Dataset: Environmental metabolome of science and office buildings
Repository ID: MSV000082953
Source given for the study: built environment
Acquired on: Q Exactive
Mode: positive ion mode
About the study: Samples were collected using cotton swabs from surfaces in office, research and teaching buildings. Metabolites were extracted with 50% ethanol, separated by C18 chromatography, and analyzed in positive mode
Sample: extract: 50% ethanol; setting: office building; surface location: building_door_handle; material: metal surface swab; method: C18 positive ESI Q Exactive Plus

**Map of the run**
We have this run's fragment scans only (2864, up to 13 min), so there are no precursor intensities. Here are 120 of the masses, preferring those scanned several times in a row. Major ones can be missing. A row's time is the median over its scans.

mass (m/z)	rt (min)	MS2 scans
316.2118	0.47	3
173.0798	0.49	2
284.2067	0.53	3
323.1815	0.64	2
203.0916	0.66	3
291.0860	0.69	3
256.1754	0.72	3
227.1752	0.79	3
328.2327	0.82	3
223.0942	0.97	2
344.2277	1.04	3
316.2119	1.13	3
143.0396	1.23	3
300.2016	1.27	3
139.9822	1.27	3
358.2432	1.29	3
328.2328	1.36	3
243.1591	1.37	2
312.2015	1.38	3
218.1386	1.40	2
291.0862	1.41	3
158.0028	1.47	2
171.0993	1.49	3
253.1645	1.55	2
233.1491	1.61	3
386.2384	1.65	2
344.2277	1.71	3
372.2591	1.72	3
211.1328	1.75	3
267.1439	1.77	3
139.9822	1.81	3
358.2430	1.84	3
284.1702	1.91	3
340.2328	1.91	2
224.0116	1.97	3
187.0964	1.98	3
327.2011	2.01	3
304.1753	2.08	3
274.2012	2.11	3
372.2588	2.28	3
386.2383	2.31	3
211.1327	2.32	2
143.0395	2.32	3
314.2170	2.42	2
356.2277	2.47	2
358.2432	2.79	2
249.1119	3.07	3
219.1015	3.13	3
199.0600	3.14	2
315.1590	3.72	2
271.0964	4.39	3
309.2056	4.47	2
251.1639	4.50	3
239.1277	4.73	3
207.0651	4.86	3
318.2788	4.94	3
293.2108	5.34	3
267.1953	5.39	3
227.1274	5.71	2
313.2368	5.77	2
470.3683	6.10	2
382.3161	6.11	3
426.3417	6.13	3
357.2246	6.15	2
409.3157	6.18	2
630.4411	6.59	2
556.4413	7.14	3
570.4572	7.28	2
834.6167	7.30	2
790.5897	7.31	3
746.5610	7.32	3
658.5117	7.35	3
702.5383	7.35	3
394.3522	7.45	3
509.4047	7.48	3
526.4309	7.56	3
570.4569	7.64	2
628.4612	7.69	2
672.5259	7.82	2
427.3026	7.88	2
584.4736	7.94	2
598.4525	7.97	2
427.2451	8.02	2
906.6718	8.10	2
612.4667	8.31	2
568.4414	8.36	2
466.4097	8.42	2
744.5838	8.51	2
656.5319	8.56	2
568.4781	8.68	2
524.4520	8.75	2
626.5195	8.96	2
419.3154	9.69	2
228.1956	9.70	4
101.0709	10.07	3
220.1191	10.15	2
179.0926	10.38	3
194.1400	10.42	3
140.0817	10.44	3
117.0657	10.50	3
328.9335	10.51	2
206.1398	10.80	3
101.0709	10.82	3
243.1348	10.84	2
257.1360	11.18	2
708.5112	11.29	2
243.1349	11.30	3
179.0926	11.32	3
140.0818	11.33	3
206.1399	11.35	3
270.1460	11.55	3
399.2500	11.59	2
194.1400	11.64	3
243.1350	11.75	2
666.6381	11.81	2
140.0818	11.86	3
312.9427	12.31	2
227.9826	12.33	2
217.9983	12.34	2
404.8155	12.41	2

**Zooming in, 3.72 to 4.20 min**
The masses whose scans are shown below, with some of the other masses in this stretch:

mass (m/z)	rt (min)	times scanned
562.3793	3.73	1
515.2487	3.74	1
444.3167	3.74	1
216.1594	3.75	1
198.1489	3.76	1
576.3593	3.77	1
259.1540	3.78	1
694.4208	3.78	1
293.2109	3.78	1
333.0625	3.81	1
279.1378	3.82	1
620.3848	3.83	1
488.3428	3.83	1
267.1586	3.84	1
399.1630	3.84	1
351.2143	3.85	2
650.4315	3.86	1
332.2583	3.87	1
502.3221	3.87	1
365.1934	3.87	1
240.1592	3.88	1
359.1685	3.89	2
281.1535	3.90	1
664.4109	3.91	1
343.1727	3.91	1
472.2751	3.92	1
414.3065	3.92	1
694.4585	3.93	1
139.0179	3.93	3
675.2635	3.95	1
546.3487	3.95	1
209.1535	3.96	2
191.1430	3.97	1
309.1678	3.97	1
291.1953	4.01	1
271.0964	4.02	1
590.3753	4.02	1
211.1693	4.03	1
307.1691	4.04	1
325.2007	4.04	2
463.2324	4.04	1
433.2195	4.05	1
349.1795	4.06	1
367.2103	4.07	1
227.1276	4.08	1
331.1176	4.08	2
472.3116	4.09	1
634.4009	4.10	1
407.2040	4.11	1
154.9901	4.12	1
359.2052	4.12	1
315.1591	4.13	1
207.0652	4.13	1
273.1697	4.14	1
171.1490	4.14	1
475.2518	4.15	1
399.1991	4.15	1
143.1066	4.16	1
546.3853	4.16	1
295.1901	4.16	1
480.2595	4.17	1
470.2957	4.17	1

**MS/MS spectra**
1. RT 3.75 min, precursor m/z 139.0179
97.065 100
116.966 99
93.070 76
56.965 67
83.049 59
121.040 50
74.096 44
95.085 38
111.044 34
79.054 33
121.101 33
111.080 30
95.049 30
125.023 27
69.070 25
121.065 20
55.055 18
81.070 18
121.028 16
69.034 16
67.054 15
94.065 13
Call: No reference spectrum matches. No confident formula. Fragments with one fitting formula: 55.055 C4H7+.

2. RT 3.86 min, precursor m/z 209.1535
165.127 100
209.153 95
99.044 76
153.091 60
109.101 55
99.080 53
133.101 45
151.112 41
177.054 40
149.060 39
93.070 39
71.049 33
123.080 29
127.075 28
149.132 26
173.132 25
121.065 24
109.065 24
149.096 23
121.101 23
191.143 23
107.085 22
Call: The ion is C13H21O2+.
Fragment ions:
  71.049 C4H7O+
  93.070 C7H9+
  99.044 C5H7O2+
  99.080 C6H11O+
  107.085 C8H11+
  109.065 C7H9O+
  109.101 C8H13+
  121.065 C8H9O+
  121.101 C9H13+
  123.080 C8H11O+
  127.075 C7H11O2+
  133.101 C10H13+
  149.096 C10H13O+
  149.132 C11H17+
  151.112 C10H15O+
  153.091 C9H13O2+
  165.127 C11H17O+
  173.132 C13H17+
  191.143 C13H19O+
  209.153 C13H21O2+ (precursor)

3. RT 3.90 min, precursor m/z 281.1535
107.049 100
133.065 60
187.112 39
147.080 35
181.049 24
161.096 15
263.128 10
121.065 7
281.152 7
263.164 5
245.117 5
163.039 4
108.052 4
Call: The ion is C19H21O2+.
Fragment ions:
  107.049 C7H7O+
  121.065 C8H9O+
  133.065 C9H9O+
  147.080 C10H11O+
  161.096 C11H13O+
  187.112 C13H15O+
  281.152 C19H21O2+ (precursor)

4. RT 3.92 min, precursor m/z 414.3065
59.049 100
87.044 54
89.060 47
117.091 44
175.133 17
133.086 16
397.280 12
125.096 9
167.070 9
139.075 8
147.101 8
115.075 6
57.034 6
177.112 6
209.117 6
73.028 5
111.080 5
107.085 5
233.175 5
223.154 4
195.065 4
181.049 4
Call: Likely formula C19H40O8 ([M+NH4]+, ion C19H44NO8+). This scan alone may not settle the call.
Fragment ions:
  57.034 C3H5O+
  59.049 C3H7O+
  73.028 C3H5O2+
  87.044 C4H7O2+
  89.060 C4H9O2+
  107.085 C8H11+
  111.080 C7H11O+
  115.075 C6H11O2+
  117.091 C6H13O2+
  125.096 C8H13O+
  133.086 C6H13O3+
  139.075 C8H11O2+
  147.101 C7H15O3+
  167.070 C9H11O3+
  175.133 C9H19O3+
  177.112 C8H17O4+
  209.117 C12H17O3+
  223.154 C10H23O5+
  397.280 C19H41O8+

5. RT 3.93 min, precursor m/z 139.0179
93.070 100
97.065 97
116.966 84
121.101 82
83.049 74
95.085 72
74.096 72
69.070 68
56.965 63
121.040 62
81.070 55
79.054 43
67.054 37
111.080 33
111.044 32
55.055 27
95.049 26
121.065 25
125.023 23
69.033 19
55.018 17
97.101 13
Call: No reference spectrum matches. No confident formula. Fragments with one fitting formula: 55.055 C4H7+.

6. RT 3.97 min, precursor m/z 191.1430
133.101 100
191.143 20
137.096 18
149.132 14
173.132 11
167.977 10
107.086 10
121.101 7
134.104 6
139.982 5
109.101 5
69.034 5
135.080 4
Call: The ion is C13H19O+.
Structure candidates, most likely first:
  CC1=CC(=O)CC(C)(C)C1C=CC(C)O as [M+H-H2O]+ 4%
  4-(2,6,6-Trimethylcyclohexa-1,3-dienyl)but-3-en-2-one, CC(=O)C=CC1=C(C)C=CCC1(C)C as [M+H]+ 4%
  CC(=O)C=CC1C(C)=CCC(O)C1(C)C as [M+H-H2O]+ 4%
  Megastigmatrienone, C=CC=CC1C(C)=CC(=O)CC1(C)C as [M+H]+ 3%
  something else 85%
Fragment ions:
  69.034 C4H5O+
  107.086 C8H11+
  109.101 C8H13+
  121.101 C9H13+
  133.101 C10H13+
  135.080 C9H11O+
  137.096 C9H13O+
  149.132 C11H17+
  173.132 C13H17+
  191.143 C13H19O+ (precursor)

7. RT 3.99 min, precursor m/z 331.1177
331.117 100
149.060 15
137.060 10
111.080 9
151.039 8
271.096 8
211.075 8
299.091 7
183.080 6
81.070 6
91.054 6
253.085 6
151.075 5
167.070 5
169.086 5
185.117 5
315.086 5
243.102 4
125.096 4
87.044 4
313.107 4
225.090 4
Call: The ion is C18H19O6+.
Fragment ions:
  81.070 C6H9+
  87.044 C4H7O2+
  91.054 C7H7+
  111.080 C7H11O+
  125.096 C8H13O+
  137.060 C8H9O2+
  149.060 C9H9O2+
  151.039 C8H7O3+
  151.075 C9H11O2+
  167.070 C9H11O3+
  169.086 C9H13O3+
  183.080 C13H11O+
  211.075 C14H11O2+
  225.090 C15H13O2+
  243.102 C15H15O3+
  253.085 C16H13O3+
  271.096 C16H15O4+
  299.091 C17H15O5+
  313.107 C18H17O5+
  315.086 C17H15O6+
  331.117 C18H19O6+ (precursor)

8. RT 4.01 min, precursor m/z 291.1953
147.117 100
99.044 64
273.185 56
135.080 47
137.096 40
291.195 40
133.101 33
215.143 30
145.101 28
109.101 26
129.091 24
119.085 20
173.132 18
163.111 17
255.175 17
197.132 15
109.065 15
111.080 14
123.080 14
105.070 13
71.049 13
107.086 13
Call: The ion is C18H27O3+.
Fragment ions:
  71.049 C4H7O+
  99.044 C5H7O2+
  105.070 C8H9+
  107.086 C8H11+
  109.065 C7H9O+
  109.101 C8H13+
  111.080 C7H11O+
  119.085 C9H11+
  123.080 C8H11O+
  129.091 C7H13O2+
  133.101 C10H13+
  135.080 C9H11O+
  137.096 C9H13O+
  145.101 C11H13+
  147.117 C11H15+
  163.111 C11H15O+
  173.132 C13H17+
  197.132 C15H17+
  215.143 C15H19O+
  255.175 C18H23O+
  273.185 C18H25O2+
  291.195 C18H27O3+ (precursor)

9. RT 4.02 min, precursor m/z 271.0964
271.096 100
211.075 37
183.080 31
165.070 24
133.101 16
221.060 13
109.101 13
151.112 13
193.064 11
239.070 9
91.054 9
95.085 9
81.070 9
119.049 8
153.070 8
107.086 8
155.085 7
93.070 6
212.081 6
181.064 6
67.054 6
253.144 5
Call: The ion is C16H15O4+. Class: Stilbenes.
Fragment ions:
  67.054 C5H7+
  81.070 C6H9+
  91.054 C7H7+
  93.070 C7H9+
  107.086 C8H11+
  119.049 C8H7O+
  153.070 C12H9+
  155.085 C12H11+
  165.070 C13H9+
  181.064 C13H9O+
  183.080 C13H11O+
  193.064 C14H9O+
  211.075 C14H11O2+
  221.060 C15H9O2+
  239.070 C15H11O3+
  271.096 C16H15O4+ (precursor)

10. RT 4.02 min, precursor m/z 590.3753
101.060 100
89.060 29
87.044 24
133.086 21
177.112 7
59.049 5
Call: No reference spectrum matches. No confident formula. Fragments with one fitting formula: 133.086 C6H13O3+, 101.060 C5H9O2+, 89.060 C4H9O2+, 87.044 C4H7O2+.

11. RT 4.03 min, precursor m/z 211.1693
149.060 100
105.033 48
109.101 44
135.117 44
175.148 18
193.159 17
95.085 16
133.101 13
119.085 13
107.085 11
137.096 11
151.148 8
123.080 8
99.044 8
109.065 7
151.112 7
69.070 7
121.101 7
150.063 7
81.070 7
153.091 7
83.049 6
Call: Likely formula C13H22O2 ([M+H]+, ion C13H23O2+).
Fragment ions:
  69.070 C5H9+
  81.070 C6H9+
  83.049 C5H7O+
  95.085 C7H11+
  99.044 C5H7O2+
  107.085 C8H11+
  109.065 C7H9O+
  109.101 C8H13+
  121.101 C9H13+
  123.080 C8H11O+
  133.101 C10H13+
  135.117 C10H15+
  137.096 C9H13O+
  151.112 C10H15O+
  151.148 C11H19+
  153.091 C9H13O2+
  175.148 C13H19+
  193.159 C13H21O+

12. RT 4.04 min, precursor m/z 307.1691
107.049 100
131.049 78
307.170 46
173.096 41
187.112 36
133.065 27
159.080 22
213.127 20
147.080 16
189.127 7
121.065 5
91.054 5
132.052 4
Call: The ion is C21H23O2+.
Fragment ions:
  91.054 C7H7+
  107.049 C7H7O+
  121.065 C8H9O+
  131.049 C9H7O+
  133.065 C9H9O+
  147.080 C10H11O+
  159.080 C11H11O+
  173.096 C12H13O+
  187.112 C13H15O+
  189.127 C13H17O+
  213.127 C15H17O+
  307.170 C21H23O2+ (precursor)

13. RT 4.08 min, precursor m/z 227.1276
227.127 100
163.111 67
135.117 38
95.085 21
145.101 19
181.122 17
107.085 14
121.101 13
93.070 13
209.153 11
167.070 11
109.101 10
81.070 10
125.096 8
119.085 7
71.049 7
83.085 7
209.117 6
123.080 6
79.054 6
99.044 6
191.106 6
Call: The ion is C12H19O4+.
Fragment ions:
  71.049 C4H7O+
  79.054 C6H7+
  81.070 C6H9+
  83.085 C6H11+
  93.070 C7H9+
  95.085 C7H11+
  99.044 C5H7O2+
  107.085 C8H11+
  109.101 C8H13+
  119.085 C9H11+
  121.101 C9H13+
  123.080 C8H11O+
  125.096 C8H13O+
  135.117 C10H15+
  145.101 C11H13+
  163.111 C11H15O+
  167.070 C9H11O3+
  181.122 C11H17O2+
  191.106 C12H15O2+
  209.117 C12H17O3+
  227.127 C12H19O4+ (precursor)

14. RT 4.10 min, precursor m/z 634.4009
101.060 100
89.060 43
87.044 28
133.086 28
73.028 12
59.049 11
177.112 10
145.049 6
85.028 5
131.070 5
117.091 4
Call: Ion formula probably C28H60NO14+.
Fragment ions:
  59.049 C3H7O+
  73.028 C3H5O2+
  85.028 C4H5O2+
  87.044 C4H7O2+
  89.060 C4H9O2+
  101.060 C5H9O2+
  117.091 C6H13O2+
  131.070 C6H11O3+
  133.086 C6H13O3+
  145.049 C6H9O4+
  177.112 C8H17O4+

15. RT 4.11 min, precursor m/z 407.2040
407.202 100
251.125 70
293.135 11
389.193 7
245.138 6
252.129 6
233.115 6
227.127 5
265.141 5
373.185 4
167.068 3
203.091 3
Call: Likely formula C20H32O7 ([M+Na]+, ion C20H32NaO7+).
Fragment ions:
  167.068 C7H12NaO3+
  203.091 C9H15O5+
  227.127 C12H19O4+
  233.115 C12H18NaO3+
  245.138 C12H21O5+
  251.125 C12H20NaO4+
  265.141 C13H22NaO4+
  293.135 C14H22NaO5+
  389.193 C20H30NaO6+
  407.202 C20H32NaO7+ (precursor)

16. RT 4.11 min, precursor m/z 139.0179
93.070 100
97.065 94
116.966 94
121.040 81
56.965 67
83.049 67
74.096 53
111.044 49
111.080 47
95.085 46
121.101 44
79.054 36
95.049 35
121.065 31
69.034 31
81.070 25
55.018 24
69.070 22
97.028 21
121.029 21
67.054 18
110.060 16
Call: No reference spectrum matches. No confident formula.

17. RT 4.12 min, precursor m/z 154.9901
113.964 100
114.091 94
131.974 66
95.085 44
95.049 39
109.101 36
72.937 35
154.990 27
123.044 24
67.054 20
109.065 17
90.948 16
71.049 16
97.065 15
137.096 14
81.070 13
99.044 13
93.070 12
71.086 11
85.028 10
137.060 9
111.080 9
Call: Likely iron adduct ion: FeC4H7N2O+. This scan alone may not settle the call.

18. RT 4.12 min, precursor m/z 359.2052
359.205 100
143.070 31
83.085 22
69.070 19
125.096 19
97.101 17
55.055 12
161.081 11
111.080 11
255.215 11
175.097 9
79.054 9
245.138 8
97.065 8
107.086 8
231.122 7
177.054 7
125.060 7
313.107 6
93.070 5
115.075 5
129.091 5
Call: Likely formula C18H30O7 ([M+H]+, ion C18H31O7+).
Structure candidates for C18H30O7 [M+H]+, most likely first:
  9-[(8-carboxyoctanoyl)oxy]-9-oxononanoic acid, O=C(O)CCCCCCCC(=O)OC(=O)CCCCCCCC(=O)O 13%
  something else 87%
Fragment ions:
  55.055 C4H7+
  69.070 C5H9+
  79.054 C6H7+
  83.085 C6H11+
  93.070 C7H9+
  97.065 C6H9O+
  97.101 C7H13+
  107.086 C8H11+
  111.080 C7H11O+
  115.075 C6H11O2+
  125.060 C7H9O2+
  125.096 C8H13O+
  129.091 C7H13O2+
  143.070 C7H11O3+
  161.081 C7H13O4+
  175.097 C8H15O4+
  177.054 C10H9O3+
  231.122 C11H19O5+
  245.138 C12H21O5+
  359.205 C18H31O7+ (precursor)

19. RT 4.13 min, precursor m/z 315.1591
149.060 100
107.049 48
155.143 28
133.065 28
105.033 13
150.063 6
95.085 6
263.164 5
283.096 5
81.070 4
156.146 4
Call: [M+H]+ of C19H22O4; probably Platyphyllonol, O=C(CCc1ccc(O)cc1)CC(O)CCc1ccc(O)cc1 or a near isomer.
Structure candidates for C19H22O4 [M+H]+, most likely first:
  Platyphyllonol, O=C(CCc1ccc(O)cc1)CC(O)CCc1ccc(O)cc1 17%
  something else 83%
Fragment ions:
  81.070 C6H9+
  95.085 C7H11+
  105.033 C7H5O+
  107.049 C7H7O+
  133.065 C9H9O+
  149.060 C9H9O2+

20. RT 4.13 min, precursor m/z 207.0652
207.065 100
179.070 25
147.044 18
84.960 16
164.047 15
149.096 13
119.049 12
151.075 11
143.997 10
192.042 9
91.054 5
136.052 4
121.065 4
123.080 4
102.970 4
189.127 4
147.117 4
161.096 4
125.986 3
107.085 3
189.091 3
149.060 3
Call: Likely formula C11H10O4 ([M+H]+, ion C11H11O4+).
Fragment ions:
  91.054 C7H7+
  107.085 C8H11+
  119.049 C8H7O+
  121.065 C8H9O+
  123.080 C8H11O+
  136.052 C8H8O2+•
  147.044 C9H7O2+
  149.060 C9H9O2+
  151.075 C9H11O2+
  164.047 C9H8O3+•
  179.070 C10H11O3+
  192.042 C10H8O4+•
  207.065 C11H11O4+ (precursor)

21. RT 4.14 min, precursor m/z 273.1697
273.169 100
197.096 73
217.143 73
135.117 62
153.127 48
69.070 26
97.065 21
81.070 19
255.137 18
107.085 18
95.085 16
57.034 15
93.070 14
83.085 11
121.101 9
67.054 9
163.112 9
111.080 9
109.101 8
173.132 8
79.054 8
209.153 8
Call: Likely formula C14H24O5 ([M+H]+, ion C14H25O5+).
Fragment ions:
  57.034 C3H5O+
  67.054 C5H7+
  69.070 C5H9+
  79.054 C6H7+
  81.070 C6H9+
  83.085 C6H11+
  93.070 C7H9+
  95.085 C7H11+
  97.065 C6H9O+
  107.085 C8H11+
  109.101 C8H13+
  111.080 C7H11O+
  121.101 C9H13+
  135.117 C10H15+
  153.127 C10H17O+
  163.112 C11H15O+
  173.132 C13H17+
  209.153 C13H21O2+
  217.143 C11H21O4+
  273.169 C14H25O5+ (precursor)

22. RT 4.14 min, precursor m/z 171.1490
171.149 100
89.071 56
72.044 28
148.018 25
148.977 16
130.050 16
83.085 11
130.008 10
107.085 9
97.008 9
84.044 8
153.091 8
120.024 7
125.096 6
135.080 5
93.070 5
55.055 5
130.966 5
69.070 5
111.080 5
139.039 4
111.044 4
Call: Tentatively 3-Cyclohexyl-1,1-dimethylurea, CN(C)C(=O)NC1CCCCC1 or a related isomer (C9H18N2O, [M+H]+).
Structure candidates for C9H18N2O [M+H]+, most likely first:
  3-Cyclohexyl-1,1-dimethylurea, CN(C)C(=O)NC1CCCCC1 47%
  something else 53%
Fragment ions:
  55.055 C4H7+
  69.070 C5H9+
  72.044 C3H6NO+
  83.085 C6H11+
  84.044 C4H6NO+
  89.071 C3H9N2O+
  93.070 C7H9+
  107.085 C8H11+
  111.080 C7H11O+
  125.096 C8H13O+
  171.149 C9H19N2O+ (precursor)

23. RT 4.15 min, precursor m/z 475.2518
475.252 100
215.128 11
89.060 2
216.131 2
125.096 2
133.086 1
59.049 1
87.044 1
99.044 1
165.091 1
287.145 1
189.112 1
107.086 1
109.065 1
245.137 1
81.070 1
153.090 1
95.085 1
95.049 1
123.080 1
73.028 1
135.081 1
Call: Ion formula probably C21H40NaO10+. Another ion of the same compound would help confirm this.
Fragment ions:
  59.049 C3H7O+
  73.028 C3H5O2+
  81.070 C6H9+
  87.044 C4H7O2+
  89.060 C4H9O2+
  95.049 C6H7O+
  95.085 C7H11+
  99.044 C5H7O2+
  107.086 C8H11+
  109.065 C7H9O+
  123.080 C8H11O+
  125.096 C8H13O+
  133.086 C6H13O3+
  135.081 C9H11O+
  153.090 C9H13O2+
  165.091 C10H13O2+
  189.112 C9H17O4+
  215.128 C11H19O4+
  475.252 C21H40NaO10+ (precursor)

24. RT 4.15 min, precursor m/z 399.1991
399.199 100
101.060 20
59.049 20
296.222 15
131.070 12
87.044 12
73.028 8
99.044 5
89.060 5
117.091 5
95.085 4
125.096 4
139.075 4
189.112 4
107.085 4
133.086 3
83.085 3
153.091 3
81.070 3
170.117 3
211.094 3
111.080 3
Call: Ion formula probably C18H32NaO8+. Another ion of the same compound would help confirm this.
Fragment ions:
  59.049 C3H7O+
  73.028 C3H5O2+
  81.070 C6H9+
  83.085 C6H11+
  87.044 C4H7O2+
  89.060 C4H9O2+
  95.085 C7H11+
  99.044 C5H7O2+
  101.060 C5H9O2+
  107.085 C8H11+
  111.080 C7H11O+
  117.091 C6H13O2+
  125.096 C8H13O+
  131.070 C6H11O3+
  133.086 C6H13O3+
  139.075 C8H11O2+
  153.091 C9H13O2+
  189.112 C9H17O4+
  211.094 C9H16NaO4+
  399.199 C18H32NaO8+ (precursor)

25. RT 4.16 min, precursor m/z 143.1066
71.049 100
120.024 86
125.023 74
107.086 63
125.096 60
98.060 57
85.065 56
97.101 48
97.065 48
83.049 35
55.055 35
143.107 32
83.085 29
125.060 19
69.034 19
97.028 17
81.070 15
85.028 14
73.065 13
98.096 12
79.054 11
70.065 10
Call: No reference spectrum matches. No confident formula. Mass differences fit H2O to 125.096, 2 H2O to 107.086, CH2O2 to 97.101, C2H6O to 97.065. Fragments with one fitting formula: 125.096 C8H13O+, 98.096 C6H12N+, 98.060 C5H8NO+, 97.101 C7H13+, 97.065 C6H9O+, 85.065 C5H9O+, 85.028 C4H5O2+, 83.085 C6H11+, 83.049 C5H7O+, 81.070 C6H9+, 73.065 C4H9O+, 71.049 C4H7O+, 70.065 C4H8N+, 69.034 C4H5O+, 55.055 C4H7+.

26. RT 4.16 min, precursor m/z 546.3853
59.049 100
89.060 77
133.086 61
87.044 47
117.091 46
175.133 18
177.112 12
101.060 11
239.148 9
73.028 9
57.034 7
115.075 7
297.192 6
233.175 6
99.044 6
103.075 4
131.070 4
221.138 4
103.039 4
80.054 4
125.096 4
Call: Ion formula probably C25H56NO11+.
Structure candidates for C25H52O11 [M+NH4]+, most likely first:
  CCCCOCCOCCOCCOCCOCCOCCOCCOCCOCCOCCOC 24%
  something else 76%
Fragment ions:
  57.034 C3H5O+
  59.049 C3H7O+
  73.028 C3H5O2+
  87.044 C4H7O2+
  89.060 C4H9O2+
  99.044 C5H7O2+
  101.060 C5H9O2+
  103.039 C4H7O3+
  103.075 C5H11O2+
  115.075 C6H11O2+
  117.091 C6H13O2+
  125.096 C8H13O+
  131.070 C6H11O3+
  133.086 C6H13O3+
  175.133 C9H19O3+
  177.112 C8H17O4+
  221.138 C10H21O5+
  233.175 C12H25O4+
  239.148 C10H23O6+

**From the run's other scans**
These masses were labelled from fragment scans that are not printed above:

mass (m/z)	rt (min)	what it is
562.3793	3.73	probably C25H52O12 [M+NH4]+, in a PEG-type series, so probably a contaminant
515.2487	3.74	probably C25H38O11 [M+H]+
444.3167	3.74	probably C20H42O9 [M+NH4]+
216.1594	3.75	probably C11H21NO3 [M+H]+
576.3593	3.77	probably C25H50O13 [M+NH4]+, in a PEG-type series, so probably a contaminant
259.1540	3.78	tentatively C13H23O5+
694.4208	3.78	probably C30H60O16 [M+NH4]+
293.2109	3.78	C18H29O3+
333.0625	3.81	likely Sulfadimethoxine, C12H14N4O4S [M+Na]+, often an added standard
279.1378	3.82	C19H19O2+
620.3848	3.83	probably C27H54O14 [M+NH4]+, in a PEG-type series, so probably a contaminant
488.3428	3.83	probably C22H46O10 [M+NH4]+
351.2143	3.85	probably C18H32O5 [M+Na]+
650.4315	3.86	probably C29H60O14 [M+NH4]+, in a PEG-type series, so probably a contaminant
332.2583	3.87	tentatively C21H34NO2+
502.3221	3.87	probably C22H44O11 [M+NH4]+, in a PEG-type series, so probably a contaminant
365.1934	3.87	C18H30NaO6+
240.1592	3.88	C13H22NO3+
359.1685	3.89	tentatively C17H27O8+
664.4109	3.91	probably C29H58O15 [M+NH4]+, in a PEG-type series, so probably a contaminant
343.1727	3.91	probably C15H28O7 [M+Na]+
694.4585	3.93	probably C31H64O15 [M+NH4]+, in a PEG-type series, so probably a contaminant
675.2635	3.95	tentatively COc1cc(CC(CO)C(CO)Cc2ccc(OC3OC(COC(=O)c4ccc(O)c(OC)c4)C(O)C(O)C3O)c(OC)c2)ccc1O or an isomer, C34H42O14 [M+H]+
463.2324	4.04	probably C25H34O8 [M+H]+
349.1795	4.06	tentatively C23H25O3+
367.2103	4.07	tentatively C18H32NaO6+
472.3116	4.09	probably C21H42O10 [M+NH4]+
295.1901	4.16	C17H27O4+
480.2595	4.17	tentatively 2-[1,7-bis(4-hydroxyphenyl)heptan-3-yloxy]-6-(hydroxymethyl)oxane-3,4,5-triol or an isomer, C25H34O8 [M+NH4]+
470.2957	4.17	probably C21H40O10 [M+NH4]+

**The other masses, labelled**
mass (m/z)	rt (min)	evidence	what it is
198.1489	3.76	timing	probably [M+H-H2O]+ of the molecule that gives 216.1594 (C11H21NO3)
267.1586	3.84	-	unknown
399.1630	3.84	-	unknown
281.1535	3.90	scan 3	C19H21O2+
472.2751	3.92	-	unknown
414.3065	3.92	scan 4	probably C19H40O8 [M+NH4]+
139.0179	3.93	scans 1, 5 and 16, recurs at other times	unknown (perhaps background, or a peak's tail)
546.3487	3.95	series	likely an ethoxylated polymer, in a series 44.026 Da apart in neutral mass
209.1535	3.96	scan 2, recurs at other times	C13H21O2+ (perhaps background, or a peak's tail)
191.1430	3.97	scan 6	C13H19O+
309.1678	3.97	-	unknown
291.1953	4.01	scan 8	C18H27O3+
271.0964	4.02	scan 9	C16H15O4+
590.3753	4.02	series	likely an ethoxylated polymer, in a series 44.026 Da apart in neutral mass
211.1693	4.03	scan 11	probably C13H22O2 [M+H]+
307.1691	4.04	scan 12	C21H23O2+
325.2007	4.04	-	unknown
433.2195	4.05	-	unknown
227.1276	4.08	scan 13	C12H19O4+
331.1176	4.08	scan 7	C18H19O6+
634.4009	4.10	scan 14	tentatively C28H60NO14+, in a PEG-type series, so probably a contaminant
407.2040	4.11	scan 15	probably C20H32O7 [M+Na]+
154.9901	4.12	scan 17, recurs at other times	probably an iron adduct ion (perhaps background, or a peak's tail)
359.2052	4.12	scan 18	probably C18H30O7 [M+H]+
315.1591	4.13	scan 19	likely Platyphyllonol or an isomer, C19H22O4 [M+H]+
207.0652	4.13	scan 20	probably C11H10O4 [M+H]+
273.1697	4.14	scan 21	probably C14H24O5 [M+H]+
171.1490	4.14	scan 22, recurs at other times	tentatively 3-Cyclohexyl-1,1-dimethylurea or an isomer, C9H18N2O [M+H]+ (perhaps background, or a peak's tail)
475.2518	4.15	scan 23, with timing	probably [M+Na]+ of the molecule that gives 470.2957 (C21H40O10)
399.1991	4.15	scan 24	tentatively C18H32NaO8+
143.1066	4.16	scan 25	unknown
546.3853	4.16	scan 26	tentatively C25H56NO11+

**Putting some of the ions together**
- At 3.75 min, 2 masses probably come from one molecule, C11H21NO3: 216.1594 [M+H]+ and 198.1489 [M+H-H2O]+.
- At 4.17 min, 2 masses probably come from one molecule, C21H40O10: 470.2957 [M+NH4]+ and 475.2518 [M+Na]+.